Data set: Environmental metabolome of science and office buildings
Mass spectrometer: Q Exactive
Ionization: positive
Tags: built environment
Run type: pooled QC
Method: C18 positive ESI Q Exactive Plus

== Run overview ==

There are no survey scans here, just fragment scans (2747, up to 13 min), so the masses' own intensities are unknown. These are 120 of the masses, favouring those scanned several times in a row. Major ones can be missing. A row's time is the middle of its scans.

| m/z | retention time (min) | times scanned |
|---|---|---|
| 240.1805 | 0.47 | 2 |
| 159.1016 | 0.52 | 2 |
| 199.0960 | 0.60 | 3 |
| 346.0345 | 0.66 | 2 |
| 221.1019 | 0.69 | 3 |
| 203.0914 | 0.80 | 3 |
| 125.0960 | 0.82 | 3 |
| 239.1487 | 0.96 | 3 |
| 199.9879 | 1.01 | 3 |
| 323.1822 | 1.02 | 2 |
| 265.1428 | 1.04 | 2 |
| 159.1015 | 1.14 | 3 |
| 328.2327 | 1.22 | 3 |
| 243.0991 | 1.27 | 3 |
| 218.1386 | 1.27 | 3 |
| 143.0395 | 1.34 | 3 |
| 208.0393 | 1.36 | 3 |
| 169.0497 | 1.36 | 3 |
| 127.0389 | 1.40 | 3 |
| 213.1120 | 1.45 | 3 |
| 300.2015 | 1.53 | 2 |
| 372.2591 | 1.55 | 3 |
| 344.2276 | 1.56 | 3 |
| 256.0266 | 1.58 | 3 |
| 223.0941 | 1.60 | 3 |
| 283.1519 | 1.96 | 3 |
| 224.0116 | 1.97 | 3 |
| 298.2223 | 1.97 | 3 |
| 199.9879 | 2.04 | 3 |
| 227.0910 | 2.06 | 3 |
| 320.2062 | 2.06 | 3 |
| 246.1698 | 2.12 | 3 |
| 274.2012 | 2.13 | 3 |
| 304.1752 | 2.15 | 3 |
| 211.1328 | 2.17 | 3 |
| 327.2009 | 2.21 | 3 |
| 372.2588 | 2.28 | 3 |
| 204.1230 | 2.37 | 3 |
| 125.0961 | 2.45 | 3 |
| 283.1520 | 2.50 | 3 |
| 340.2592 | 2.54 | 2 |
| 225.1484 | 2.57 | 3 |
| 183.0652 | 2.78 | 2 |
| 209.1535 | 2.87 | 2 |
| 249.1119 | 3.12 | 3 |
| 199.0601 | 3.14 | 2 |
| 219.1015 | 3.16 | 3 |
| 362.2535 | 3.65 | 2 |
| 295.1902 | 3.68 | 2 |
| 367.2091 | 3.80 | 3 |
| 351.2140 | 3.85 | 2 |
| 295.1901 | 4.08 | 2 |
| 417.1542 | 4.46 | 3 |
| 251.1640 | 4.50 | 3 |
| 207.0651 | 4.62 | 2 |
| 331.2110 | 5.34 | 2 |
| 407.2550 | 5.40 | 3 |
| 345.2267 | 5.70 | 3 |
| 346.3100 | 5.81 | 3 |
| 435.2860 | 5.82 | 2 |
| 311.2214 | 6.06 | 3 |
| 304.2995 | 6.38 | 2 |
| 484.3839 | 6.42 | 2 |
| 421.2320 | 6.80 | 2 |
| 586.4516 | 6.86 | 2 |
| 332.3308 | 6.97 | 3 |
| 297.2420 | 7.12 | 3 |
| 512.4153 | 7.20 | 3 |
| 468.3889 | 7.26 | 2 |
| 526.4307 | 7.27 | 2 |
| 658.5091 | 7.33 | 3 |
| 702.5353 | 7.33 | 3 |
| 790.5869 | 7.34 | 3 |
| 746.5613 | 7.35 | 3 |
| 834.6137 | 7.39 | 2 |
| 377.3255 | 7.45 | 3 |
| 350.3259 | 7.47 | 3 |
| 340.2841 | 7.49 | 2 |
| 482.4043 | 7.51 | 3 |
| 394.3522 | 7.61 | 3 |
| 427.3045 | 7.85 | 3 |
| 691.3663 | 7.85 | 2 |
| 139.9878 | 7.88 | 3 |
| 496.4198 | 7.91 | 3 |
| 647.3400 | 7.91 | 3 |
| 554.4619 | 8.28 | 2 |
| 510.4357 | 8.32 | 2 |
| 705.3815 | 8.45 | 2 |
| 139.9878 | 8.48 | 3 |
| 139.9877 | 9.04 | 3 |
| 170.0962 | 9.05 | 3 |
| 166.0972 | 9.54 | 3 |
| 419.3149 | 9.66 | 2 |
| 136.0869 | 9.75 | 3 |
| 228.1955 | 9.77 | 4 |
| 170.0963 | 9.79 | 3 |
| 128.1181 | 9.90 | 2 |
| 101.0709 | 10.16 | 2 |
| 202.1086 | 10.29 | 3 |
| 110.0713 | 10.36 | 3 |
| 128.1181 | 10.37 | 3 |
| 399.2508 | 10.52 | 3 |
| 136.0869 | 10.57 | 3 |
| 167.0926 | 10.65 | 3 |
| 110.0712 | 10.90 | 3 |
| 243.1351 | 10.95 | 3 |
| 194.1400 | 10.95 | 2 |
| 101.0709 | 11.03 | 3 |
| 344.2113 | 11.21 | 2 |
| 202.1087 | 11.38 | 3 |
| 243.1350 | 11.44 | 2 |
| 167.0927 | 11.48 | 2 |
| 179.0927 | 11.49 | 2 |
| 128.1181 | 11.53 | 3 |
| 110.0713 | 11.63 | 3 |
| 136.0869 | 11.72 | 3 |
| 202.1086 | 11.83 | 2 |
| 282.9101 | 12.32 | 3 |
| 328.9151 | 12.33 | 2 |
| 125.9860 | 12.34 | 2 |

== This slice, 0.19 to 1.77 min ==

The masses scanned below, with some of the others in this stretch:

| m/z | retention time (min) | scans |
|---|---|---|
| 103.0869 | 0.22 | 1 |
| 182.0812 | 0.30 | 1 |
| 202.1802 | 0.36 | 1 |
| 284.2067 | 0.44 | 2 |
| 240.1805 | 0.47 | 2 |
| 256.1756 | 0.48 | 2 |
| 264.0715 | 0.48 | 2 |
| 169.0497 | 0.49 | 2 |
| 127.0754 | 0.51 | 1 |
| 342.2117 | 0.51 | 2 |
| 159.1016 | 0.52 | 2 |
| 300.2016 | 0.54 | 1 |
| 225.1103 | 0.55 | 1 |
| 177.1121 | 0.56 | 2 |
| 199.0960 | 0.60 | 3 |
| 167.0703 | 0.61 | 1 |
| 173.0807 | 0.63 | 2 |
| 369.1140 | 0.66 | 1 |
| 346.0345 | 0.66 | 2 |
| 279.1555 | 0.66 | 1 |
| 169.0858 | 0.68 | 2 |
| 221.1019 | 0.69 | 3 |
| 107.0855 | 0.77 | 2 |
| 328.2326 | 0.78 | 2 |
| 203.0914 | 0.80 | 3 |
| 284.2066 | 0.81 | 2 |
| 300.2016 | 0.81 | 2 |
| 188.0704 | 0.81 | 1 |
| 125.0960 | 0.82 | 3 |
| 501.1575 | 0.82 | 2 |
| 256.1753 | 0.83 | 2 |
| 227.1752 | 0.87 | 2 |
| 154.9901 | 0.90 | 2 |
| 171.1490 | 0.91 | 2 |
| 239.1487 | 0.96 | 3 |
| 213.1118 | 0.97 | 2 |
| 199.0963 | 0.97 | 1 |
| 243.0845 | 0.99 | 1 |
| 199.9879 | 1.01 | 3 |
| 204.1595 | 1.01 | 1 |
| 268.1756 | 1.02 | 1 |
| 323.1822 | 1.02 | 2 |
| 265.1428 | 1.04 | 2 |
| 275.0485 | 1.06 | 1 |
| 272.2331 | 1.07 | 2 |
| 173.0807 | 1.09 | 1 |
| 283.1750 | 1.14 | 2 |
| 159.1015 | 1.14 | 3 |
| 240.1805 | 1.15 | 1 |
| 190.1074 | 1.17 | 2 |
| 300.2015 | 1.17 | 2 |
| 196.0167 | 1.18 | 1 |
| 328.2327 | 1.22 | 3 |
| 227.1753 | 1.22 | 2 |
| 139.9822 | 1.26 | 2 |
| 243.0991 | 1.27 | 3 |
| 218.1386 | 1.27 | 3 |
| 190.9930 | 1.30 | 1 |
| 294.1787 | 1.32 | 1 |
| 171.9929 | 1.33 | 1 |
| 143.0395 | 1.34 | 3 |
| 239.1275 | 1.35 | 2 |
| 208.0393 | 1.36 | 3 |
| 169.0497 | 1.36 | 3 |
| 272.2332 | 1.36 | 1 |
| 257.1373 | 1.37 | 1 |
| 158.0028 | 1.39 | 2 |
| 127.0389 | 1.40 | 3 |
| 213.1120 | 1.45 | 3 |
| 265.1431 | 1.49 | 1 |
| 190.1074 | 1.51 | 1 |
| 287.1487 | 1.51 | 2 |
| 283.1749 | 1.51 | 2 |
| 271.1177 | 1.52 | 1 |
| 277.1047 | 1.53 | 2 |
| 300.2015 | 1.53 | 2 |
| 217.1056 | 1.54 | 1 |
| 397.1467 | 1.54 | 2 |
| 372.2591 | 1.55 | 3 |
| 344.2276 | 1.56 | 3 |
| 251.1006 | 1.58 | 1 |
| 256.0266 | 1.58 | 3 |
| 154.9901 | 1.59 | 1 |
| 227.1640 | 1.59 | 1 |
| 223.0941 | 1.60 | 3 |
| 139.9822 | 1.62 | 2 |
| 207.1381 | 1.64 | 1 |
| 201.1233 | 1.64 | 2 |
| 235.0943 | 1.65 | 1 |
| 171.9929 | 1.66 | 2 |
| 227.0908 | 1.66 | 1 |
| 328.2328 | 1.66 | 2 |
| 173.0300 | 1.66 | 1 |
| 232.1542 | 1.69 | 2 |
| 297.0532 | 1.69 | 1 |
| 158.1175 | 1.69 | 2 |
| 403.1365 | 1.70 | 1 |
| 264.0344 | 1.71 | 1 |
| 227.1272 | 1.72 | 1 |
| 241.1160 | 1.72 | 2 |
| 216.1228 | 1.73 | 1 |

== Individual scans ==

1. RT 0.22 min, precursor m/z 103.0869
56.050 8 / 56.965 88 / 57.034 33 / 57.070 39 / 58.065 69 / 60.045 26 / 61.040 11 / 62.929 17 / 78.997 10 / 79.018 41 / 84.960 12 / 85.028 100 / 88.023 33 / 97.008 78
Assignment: Tentative composition C4H11N2O+. The call may need more than this one scan.

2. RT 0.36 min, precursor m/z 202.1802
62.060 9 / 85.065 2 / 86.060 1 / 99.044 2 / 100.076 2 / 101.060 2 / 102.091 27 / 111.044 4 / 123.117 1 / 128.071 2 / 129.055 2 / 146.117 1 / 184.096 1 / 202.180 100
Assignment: Level 3: C11H23NO2 | [M+H]+ | 4-Hydroxy-1-(2-hydroxyethyl)-2,2,6,6-tetramethylpiperidine or isomer | C(O)CN1C(C)(C)CC(O)CC1(C)C.
Annotated peaks: 202.180 C11H24NO2+ (precursor) | 146.117 C7H16NO2+ | 123.117 C9H15+ | 102.091 C5H12NO+ | 85.065 C5H9O+ | 62.060 C2H8NO+

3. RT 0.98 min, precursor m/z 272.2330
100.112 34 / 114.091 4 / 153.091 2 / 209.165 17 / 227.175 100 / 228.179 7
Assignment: Precursor loses C2H7N to 227.175. Candidate ion formulas, none certain: C14H30N3O2+, score 0.77. Top candidate: [M+H]+ of C14H29N3O2. Under C14H30N3O2+: fragments: 227.175 C12H23N2O2+, 209.165 C12H21N2O+, 100.112 C6H14N+. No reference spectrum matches.

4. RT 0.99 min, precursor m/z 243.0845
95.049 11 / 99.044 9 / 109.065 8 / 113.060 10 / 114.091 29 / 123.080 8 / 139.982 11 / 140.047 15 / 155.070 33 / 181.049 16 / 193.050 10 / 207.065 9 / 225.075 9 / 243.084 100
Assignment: Tentative composition C9H16NaO6+. This ion alone may not settle the call.
Annotated peaks: 243.084 C9H16NaO6+ (precursor) | 155.070 C8H11O3+ | 140.047 C7H8O3+• | 123.080 C8H11O+ | 113.060 C6H9O2+ | 109.065 C7H9O+ | 99.044 C5H7O2+ | 95.049 C6H7O+

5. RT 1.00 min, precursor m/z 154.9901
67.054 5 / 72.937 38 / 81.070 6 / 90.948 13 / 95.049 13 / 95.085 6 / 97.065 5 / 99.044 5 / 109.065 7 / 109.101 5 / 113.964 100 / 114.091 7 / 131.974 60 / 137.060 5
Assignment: Reads as inorganic or metal-containing ion.

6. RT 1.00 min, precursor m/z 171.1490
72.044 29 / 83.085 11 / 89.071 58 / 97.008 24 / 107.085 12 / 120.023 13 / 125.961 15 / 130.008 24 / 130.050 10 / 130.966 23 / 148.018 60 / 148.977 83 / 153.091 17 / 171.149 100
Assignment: Tentative composition C9H19N2O+. A better scan would help confirm this. Some main peaks are unassigned, so the spectrum may be mixed.

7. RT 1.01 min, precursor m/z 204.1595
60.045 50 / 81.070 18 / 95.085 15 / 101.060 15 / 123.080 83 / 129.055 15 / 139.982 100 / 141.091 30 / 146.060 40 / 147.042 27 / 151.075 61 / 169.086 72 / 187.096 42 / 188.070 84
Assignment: Tentative composition C10H22NO3+. A better scan would help confirm this. Some main peaks are unassigned, so the spectrum may be mixed.

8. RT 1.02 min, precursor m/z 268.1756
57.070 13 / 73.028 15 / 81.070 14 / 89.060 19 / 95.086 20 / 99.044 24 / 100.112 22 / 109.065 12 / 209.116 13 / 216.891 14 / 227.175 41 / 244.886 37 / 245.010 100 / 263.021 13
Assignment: Tentative composition C11H26NO6+. A better scan would help confirm this.

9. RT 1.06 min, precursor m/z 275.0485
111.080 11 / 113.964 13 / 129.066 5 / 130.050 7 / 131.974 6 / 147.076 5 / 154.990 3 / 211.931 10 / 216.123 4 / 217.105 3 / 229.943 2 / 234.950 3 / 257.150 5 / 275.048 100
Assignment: [M+H]+ of C13H10N2O3S; a weak lead is Ensulizole, O=S(=O)(O)c1ccc2nc(-c3ccccc3)[nH]c2c1 or something close to it.

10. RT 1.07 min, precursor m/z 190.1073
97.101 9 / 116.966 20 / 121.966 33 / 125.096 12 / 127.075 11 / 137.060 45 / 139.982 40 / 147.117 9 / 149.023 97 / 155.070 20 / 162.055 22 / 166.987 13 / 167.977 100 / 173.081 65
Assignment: C8H16NO4+; most likely C8H12O4 as [M+NH4]+. No structure assigned. Some main peaks are unassigned, so the spectrum may be mixed.

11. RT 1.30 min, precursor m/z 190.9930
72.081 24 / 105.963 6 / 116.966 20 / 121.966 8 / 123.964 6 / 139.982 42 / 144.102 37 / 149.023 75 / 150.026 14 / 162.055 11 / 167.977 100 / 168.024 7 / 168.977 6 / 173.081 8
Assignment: Reads as inorganic or metal-containing ion.

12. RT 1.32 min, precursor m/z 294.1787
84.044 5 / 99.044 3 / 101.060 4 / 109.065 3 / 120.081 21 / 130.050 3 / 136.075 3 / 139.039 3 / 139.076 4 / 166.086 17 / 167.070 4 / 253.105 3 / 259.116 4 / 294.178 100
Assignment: Small ions: 139.076 C8H11O2+, 130.050 C5H8NO3+, 109.065 C7H9O+, 101.060 C5H9O2+, 99.044 C5H7O2+, 84.044 C4H6NO+. Possible markers: 84.044 (glutamate or glutamine fragment). No confident formula. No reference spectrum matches.

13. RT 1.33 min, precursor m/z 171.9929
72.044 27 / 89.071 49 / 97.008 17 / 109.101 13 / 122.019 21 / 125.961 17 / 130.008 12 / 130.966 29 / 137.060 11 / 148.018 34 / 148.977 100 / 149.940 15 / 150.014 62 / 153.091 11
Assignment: Reads as iron adduct ion (FeC4H8N2O2+). A better scan would help confirm this.

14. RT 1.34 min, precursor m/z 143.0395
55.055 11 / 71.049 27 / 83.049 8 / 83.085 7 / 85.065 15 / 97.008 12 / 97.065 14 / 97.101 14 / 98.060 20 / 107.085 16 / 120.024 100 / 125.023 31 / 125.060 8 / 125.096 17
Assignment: Small ions: 98.060 C5H8NO+, 97.065 C6H9O+, 83.049 C5H7O+, 71.049 C4H7O+. No confident formula. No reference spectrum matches.

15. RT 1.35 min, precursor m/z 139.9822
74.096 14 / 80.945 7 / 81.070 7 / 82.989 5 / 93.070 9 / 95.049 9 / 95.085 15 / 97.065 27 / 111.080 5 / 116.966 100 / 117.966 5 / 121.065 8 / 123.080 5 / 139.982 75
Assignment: No confident formula. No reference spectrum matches.

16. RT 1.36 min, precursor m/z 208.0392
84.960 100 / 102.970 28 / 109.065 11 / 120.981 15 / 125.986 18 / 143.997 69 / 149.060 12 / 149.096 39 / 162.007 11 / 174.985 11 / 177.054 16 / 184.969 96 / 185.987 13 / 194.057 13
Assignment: No confident formula. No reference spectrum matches.

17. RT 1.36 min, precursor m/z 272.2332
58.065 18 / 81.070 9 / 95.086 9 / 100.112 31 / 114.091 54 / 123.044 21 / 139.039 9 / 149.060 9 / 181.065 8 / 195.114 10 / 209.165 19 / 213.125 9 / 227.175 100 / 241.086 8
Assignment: Precursor loses C2H7N to 227.175. Small ions: 114.091 C6H12NO+, 100.112 C6H14N+, 95.086 C7H11+, 81.070 C6H9+, 58.065 C3H8N+. Candidate ion formulas, none certain: C14H30N3O2+, score 0.36. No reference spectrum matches.

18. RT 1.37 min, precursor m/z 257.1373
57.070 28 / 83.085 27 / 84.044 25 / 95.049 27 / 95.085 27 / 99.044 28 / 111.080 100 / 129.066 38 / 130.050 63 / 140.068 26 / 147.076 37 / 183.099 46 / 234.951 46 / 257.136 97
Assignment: Tentative composition C13H21O5+. This ion alone may not settle the call.
Annotated peaks: 257.136 C13H21O5+ (precursor) | 111.080 C7H11O+ | 99.044 C5H7O2+ | 95.085 C7H11+ | 95.049 C6H7O+ | 83.085 C6H11+ | 57.070 C4H9+

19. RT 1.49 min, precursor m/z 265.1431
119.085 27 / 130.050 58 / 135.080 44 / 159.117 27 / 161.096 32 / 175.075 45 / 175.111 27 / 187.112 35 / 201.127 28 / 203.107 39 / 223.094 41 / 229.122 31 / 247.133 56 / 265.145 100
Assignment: C15H21O4+; most likely C15H20O4 as [M+H]+. No structure assigned.
Annotated peaks: 265.145 C15H21O4+ (precursor) | 247.133 C15H19O3+ | 229.122 C15H17O2+ | 203.107 C13H15O2+ | 201.127 C14H17O+ | 187.112 C13H15O+ | 175.111 C12H15O+ | 175.075 C11H11O2+ | 161.096 C11H13O+ | 159.117 C12H15+ | 135.080 C9H11O+ | 119.085 C9H11+

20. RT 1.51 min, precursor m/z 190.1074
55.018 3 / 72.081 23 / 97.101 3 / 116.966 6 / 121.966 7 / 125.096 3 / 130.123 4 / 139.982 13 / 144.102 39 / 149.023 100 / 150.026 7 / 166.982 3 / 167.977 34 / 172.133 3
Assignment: Ion formula C8H16NO4+; adduct and structure open. Some main peaks are unassigned, so the spectrum may be mixed.

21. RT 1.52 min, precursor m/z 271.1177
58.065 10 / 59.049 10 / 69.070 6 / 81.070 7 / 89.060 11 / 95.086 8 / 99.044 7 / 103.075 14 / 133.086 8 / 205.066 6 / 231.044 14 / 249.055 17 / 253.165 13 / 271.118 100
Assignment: C13H19O6+; most likely C13H18O6 as [M+H]+. No structure assigned. A better scan would help confirm this.
Annotated peaks: 271.118 C13H19O6+ (precursor) | 133.086 C6H13O3+ | 103.075 C5H11O2+ | 99.044 C5H7O2+ | 95.086 C7H11+ | 89.060 C4H9O2+ | 81.070 C6H9+ | 69.070 C5H9+ | 59.049 C3H7O+

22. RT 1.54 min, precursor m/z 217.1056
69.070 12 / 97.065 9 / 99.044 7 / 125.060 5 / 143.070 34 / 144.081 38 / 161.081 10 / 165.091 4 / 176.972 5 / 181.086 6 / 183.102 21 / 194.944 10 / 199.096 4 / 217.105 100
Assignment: Precursor loses H2O to 199.096, 2 H2O to 181.086. Small ions: 165.091 C10H13O2+, 161.081 C7H13O4+, 143.070 C7H11O3+, 125.060 C7H9O2+, 99.044 C5H7O2+, 97.065 C6H9O+, 69.070 C5H9+. No confident formula. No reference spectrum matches.

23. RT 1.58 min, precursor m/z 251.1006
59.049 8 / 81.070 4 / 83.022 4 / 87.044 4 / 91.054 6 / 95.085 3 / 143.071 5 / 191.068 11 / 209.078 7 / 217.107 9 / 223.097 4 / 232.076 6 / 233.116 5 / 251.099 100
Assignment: Tentative composition C10H16N2NaO4+.
Annotated peaks: 251.099 C10H16N2NaO4+ (precursor) | 209.078 C9H14NaO4+ | 191.068 C9H12NaO3+ | 143.071 C7H11O3+ | 95.085 C7H11+ | 91.054 C7H7+ | 87.044 C4H7O2+ | 81.070 C6H9+ | 59.049 C3H7O+

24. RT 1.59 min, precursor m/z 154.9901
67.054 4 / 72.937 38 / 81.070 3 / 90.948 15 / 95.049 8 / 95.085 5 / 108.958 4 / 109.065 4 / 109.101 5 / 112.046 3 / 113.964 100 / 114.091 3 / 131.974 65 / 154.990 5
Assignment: Reads as inorganic or metal-containing ion.

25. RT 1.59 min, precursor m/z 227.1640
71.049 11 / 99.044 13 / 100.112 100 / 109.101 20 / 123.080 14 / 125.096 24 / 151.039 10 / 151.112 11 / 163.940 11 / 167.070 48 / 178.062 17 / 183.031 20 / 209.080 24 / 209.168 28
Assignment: C13H23O3+; most likely C13H22O3 as [M+H]+. No structure assigned.

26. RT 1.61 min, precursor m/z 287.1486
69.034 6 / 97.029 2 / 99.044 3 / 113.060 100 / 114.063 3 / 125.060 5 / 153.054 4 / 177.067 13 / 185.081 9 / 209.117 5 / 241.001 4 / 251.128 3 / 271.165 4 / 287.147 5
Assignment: [M+H]+ of C14H22O6; best candidate, uncertain: C=C(C)C(=O)OCCOCCOCCOC(=O)C(=C)C.
Annotated peaks: 287.147 C14H23O6+ (precursor) | 209.117 C12H17O3+ | 185.081 C9H13O4+ | 125.060 C7H9O2+ | 113.060 C6H9O2+ | 69.034 C4H5O+
Possible structures for C14H22O6 [M+H]+ (probability): C=C(C)C(=O)OCCOCCOCCOC(=O)C(=C)C, p=0.55 | none of these, p=0.45

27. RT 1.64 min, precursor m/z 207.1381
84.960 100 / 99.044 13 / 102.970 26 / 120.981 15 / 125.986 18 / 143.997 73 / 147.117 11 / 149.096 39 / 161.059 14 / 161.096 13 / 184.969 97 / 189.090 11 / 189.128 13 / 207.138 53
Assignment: Ion formula C13H19O2+; adduct and structure open. A better scan would help confirm this. Some main peaks are unassigned, so the spectrum may be mixed.

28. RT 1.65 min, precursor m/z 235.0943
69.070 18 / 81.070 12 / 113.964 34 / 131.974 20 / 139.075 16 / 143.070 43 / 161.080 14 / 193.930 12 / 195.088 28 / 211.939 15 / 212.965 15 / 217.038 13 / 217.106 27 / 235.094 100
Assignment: Tentative composition C11H16NaO4+. A better scan would help confirm this.
Annotated peaks: 235.094 C11H16NaO4+ (precursor) | 161.080 C7H13O4+ | 143.070 C7H11O3+ | 139.075 C8H11O2+ | 81.070 C6H9+ | 69.070 C5H9+

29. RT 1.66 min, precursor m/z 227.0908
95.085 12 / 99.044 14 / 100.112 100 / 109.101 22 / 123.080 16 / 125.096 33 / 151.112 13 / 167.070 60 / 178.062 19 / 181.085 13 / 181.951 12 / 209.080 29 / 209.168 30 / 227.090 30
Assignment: C11H15O5+; most likely C11H14O5 as [M+H]+. No structure assigned.
Annotated peaks: 227.090 C11H15O5+ (precursor) | 209.080 C11H13O4+ | 181.085 C10H13O3+ | 178.062 C10H10O3+• | 167.070 C9H11O3+ | 125.096 C8H13O+ | 123.080 C8H11O+ | 109.101 C8H13+ | 99.044 C5H7O2+ | 95.085 C7H11+

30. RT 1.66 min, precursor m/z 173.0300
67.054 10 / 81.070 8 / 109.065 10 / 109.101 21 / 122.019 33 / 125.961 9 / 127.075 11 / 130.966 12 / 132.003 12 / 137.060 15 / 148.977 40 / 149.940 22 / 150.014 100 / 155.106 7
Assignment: No confident formula. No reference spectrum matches.

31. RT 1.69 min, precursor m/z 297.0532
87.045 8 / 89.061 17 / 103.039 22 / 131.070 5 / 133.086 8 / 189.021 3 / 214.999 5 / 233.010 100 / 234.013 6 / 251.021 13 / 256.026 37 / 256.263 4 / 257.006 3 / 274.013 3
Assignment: Small ions: 131.070 C6H11O3+, 103.039 C4H7O3+. No confident formula. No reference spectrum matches.

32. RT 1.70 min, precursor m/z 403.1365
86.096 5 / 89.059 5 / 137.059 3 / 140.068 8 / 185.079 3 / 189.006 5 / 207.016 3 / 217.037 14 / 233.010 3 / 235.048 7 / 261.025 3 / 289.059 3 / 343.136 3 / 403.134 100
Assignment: Small ions: 89.059 C4H9O2+, 86.096 C5H12N+. Possible markers: 89.059 (polyethylene glycol unit), 86.096 (leucine or isoleucine immonium). No confident formula. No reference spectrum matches.

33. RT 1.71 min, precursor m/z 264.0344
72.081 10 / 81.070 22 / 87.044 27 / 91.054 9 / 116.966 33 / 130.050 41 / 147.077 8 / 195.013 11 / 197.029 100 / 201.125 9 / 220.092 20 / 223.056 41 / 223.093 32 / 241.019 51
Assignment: Small ions: 130.050 C5H8NO3+, 91.054 C7H7+. No confident formula. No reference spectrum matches.

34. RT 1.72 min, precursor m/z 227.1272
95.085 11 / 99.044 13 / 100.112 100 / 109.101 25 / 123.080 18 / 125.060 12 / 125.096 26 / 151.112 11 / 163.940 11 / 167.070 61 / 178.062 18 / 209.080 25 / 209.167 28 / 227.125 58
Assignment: Precursor loses C5H8O4 to 95.085. Small ions: 151.112 C10H15O+, 125.096 C8H13O+, 125.060 C7H9O2+, 123.080 C8H11O+, 109.101 C8H13+, 99.044 C5H7O2+, 95.085 C7H11+. No confident formula. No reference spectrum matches.

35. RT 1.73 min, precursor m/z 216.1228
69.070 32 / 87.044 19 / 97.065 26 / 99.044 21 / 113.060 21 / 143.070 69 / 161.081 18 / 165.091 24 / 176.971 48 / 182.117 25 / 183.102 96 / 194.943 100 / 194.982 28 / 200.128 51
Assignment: Tentative composition C10H18NO4+.

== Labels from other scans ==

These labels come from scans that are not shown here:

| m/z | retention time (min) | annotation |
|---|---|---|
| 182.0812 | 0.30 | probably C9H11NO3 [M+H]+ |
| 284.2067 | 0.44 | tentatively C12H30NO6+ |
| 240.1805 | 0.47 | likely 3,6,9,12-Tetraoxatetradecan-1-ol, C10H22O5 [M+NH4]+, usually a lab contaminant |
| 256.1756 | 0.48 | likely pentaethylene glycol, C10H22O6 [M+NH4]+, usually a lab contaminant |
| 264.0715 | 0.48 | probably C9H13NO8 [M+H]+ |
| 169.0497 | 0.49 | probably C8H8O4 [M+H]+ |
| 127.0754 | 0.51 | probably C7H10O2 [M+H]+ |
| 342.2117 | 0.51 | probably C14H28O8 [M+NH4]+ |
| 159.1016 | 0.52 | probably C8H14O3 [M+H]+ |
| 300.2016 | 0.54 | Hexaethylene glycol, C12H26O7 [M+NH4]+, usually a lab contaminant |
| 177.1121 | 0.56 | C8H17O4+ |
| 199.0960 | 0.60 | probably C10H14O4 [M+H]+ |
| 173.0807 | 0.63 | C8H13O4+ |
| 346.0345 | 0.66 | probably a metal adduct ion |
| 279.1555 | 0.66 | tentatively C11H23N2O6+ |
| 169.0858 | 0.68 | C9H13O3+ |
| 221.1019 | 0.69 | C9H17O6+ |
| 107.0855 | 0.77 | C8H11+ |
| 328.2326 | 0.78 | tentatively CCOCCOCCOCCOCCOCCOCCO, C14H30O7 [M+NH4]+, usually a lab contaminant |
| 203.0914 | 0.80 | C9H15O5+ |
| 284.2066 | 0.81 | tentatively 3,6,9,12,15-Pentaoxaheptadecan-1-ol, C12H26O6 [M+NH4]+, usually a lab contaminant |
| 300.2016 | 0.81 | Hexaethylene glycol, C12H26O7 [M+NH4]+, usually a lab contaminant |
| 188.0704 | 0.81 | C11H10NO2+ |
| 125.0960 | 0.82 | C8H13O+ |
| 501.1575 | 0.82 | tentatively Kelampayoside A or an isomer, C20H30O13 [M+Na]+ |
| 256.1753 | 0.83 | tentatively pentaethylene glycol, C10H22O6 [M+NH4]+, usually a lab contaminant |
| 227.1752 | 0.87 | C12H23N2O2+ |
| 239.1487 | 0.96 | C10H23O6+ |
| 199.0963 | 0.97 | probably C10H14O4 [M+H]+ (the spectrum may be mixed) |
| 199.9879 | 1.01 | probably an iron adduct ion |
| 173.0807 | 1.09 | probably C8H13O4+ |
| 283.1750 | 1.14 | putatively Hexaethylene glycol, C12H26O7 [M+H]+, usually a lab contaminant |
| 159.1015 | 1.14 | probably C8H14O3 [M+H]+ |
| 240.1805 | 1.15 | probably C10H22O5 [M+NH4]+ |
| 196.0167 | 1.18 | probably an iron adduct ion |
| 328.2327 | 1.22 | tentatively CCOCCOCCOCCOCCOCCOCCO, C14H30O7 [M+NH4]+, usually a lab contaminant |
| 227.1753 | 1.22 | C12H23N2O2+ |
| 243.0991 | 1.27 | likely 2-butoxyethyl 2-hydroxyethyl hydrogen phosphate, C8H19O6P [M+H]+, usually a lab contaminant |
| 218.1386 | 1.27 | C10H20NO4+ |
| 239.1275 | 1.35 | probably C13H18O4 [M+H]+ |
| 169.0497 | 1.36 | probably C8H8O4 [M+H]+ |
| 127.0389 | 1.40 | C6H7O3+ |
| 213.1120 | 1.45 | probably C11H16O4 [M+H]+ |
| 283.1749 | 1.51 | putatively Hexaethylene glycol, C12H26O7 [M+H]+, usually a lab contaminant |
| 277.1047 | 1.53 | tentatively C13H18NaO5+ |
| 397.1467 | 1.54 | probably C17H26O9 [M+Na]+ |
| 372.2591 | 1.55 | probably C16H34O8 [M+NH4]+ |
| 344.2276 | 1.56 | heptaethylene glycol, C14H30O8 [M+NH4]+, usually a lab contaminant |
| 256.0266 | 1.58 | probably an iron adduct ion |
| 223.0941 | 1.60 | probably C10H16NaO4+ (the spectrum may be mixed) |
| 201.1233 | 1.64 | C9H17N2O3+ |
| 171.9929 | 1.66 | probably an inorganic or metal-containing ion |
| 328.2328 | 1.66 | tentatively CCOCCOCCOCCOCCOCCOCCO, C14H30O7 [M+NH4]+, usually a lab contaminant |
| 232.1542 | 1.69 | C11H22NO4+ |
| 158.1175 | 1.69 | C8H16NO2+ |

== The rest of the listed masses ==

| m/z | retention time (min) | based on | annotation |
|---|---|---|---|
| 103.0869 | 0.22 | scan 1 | tentatively C4H11N2O+ |
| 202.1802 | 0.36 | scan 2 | tentatively 4-Hydroxy-1-(2-hydroxyethyl)-2,2,6,6-tetramethylpiperidine or an isomer, C11H23NO2 [M+H]+, usually a lab contaminant |
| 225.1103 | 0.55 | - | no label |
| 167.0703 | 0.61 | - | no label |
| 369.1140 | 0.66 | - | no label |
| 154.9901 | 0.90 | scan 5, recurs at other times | probably an inorganic or metal-containing ion (perhaps background, or a peak's tail) |
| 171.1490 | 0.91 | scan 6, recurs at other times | tentatively C9H19N2O+ (the spectrum may be mixed) (perhaps background, or a peak's tail) |
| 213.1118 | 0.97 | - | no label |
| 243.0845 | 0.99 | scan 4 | tentatively C9H16NaO6+ |
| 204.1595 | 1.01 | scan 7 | tentatively C10H22NO3+ (the spectrum may be mixed) |
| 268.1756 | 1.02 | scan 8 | tentatively C11H26NO6+ |
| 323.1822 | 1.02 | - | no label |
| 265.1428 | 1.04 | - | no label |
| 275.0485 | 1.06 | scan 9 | tentatively Ensulizole or an isomer, C13H10N2O3S [M+H]+, usually a lab contaminant |
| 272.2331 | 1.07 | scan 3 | no label |
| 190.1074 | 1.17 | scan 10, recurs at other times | probably C8H12O4 [M+NH4]+ (the spectrum may be mixed) (perhaps background, or a peak's tail) |
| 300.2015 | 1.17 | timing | probably [M+NH4]+ of the molecule that gives 283.1750 (putatively Hexaethylene glycol), usually a lab contaminant |
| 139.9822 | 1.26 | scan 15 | no label |
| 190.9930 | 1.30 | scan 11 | probably an inorganic or metal-containing ion |
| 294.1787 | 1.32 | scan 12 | no label |
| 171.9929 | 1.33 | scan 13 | probably an iron adduct ion |
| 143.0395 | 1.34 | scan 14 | no label |
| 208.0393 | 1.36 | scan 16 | no label |
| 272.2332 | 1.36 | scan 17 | no label |
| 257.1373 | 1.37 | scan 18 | tentatively C13H21O5+ |
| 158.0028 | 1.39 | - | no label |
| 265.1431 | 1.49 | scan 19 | probably C15H20O4 [M+H]+ |
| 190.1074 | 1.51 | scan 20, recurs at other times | probably C8H16NO4+ (the spectrum may be mixed) (perhaps background, or a peak's tail) |
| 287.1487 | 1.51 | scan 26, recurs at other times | tentatively C=C(C)C(=O)OCCOCCOCCOC(=O)C(=C)C, C14H22O6 [M+H]+, usually a lab contaminant (perhaps background, or a peak's tail) |
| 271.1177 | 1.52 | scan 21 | probably C13H18O6 [M+H]+ |
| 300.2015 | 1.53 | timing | probably [M+NH4]+ of the molecule that gives 283.1749 (putatively Hexaethylene glycol), usually a lab contaminant |
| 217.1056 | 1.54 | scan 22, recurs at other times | no label (perhaps background, or a peak's tail) |
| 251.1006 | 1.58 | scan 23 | tentatively C10H16N2NaO4+ |
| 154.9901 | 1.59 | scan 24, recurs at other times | probably an inorganic or metal-containing ion (perhaps background, or a peak's tail) |
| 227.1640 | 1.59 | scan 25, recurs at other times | probably C13H22O3 [M+H]+ (perhaps background, or a peak's tail) |
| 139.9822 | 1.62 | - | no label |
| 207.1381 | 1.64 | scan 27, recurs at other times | probably C13H19O2+ (the spectrum may be mixed) (perhaps background, or a peak's tail) |
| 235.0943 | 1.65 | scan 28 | tentatively C11H16NaO4+ |
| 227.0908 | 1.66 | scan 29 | probably C11H14O5 [M+H]+ |
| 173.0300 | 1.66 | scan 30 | no label |
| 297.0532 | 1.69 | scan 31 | no label |
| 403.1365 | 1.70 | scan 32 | no label |
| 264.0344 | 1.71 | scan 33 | no label |
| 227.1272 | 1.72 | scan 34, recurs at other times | no label (perhaps background, or a peak's tail) |
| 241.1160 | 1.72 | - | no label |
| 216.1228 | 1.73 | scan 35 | tentatively C10H18NO4+ |

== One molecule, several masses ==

- At 1.14 min, 2 masses probably come from one molecule, putatively Hexaethylene glycol (C12H26O7), usually a lab contaminant: 283.1750 [M+H]+ and 300.2015 [M+NH4]+.
- At 1.51 min, 2 masses probably come from one molecule, putatively Hexaethylene glycol (C12H26O7), usually a lab contaminant: 283.1749 [M+H]+ and 300.2015 [M+NH4]+.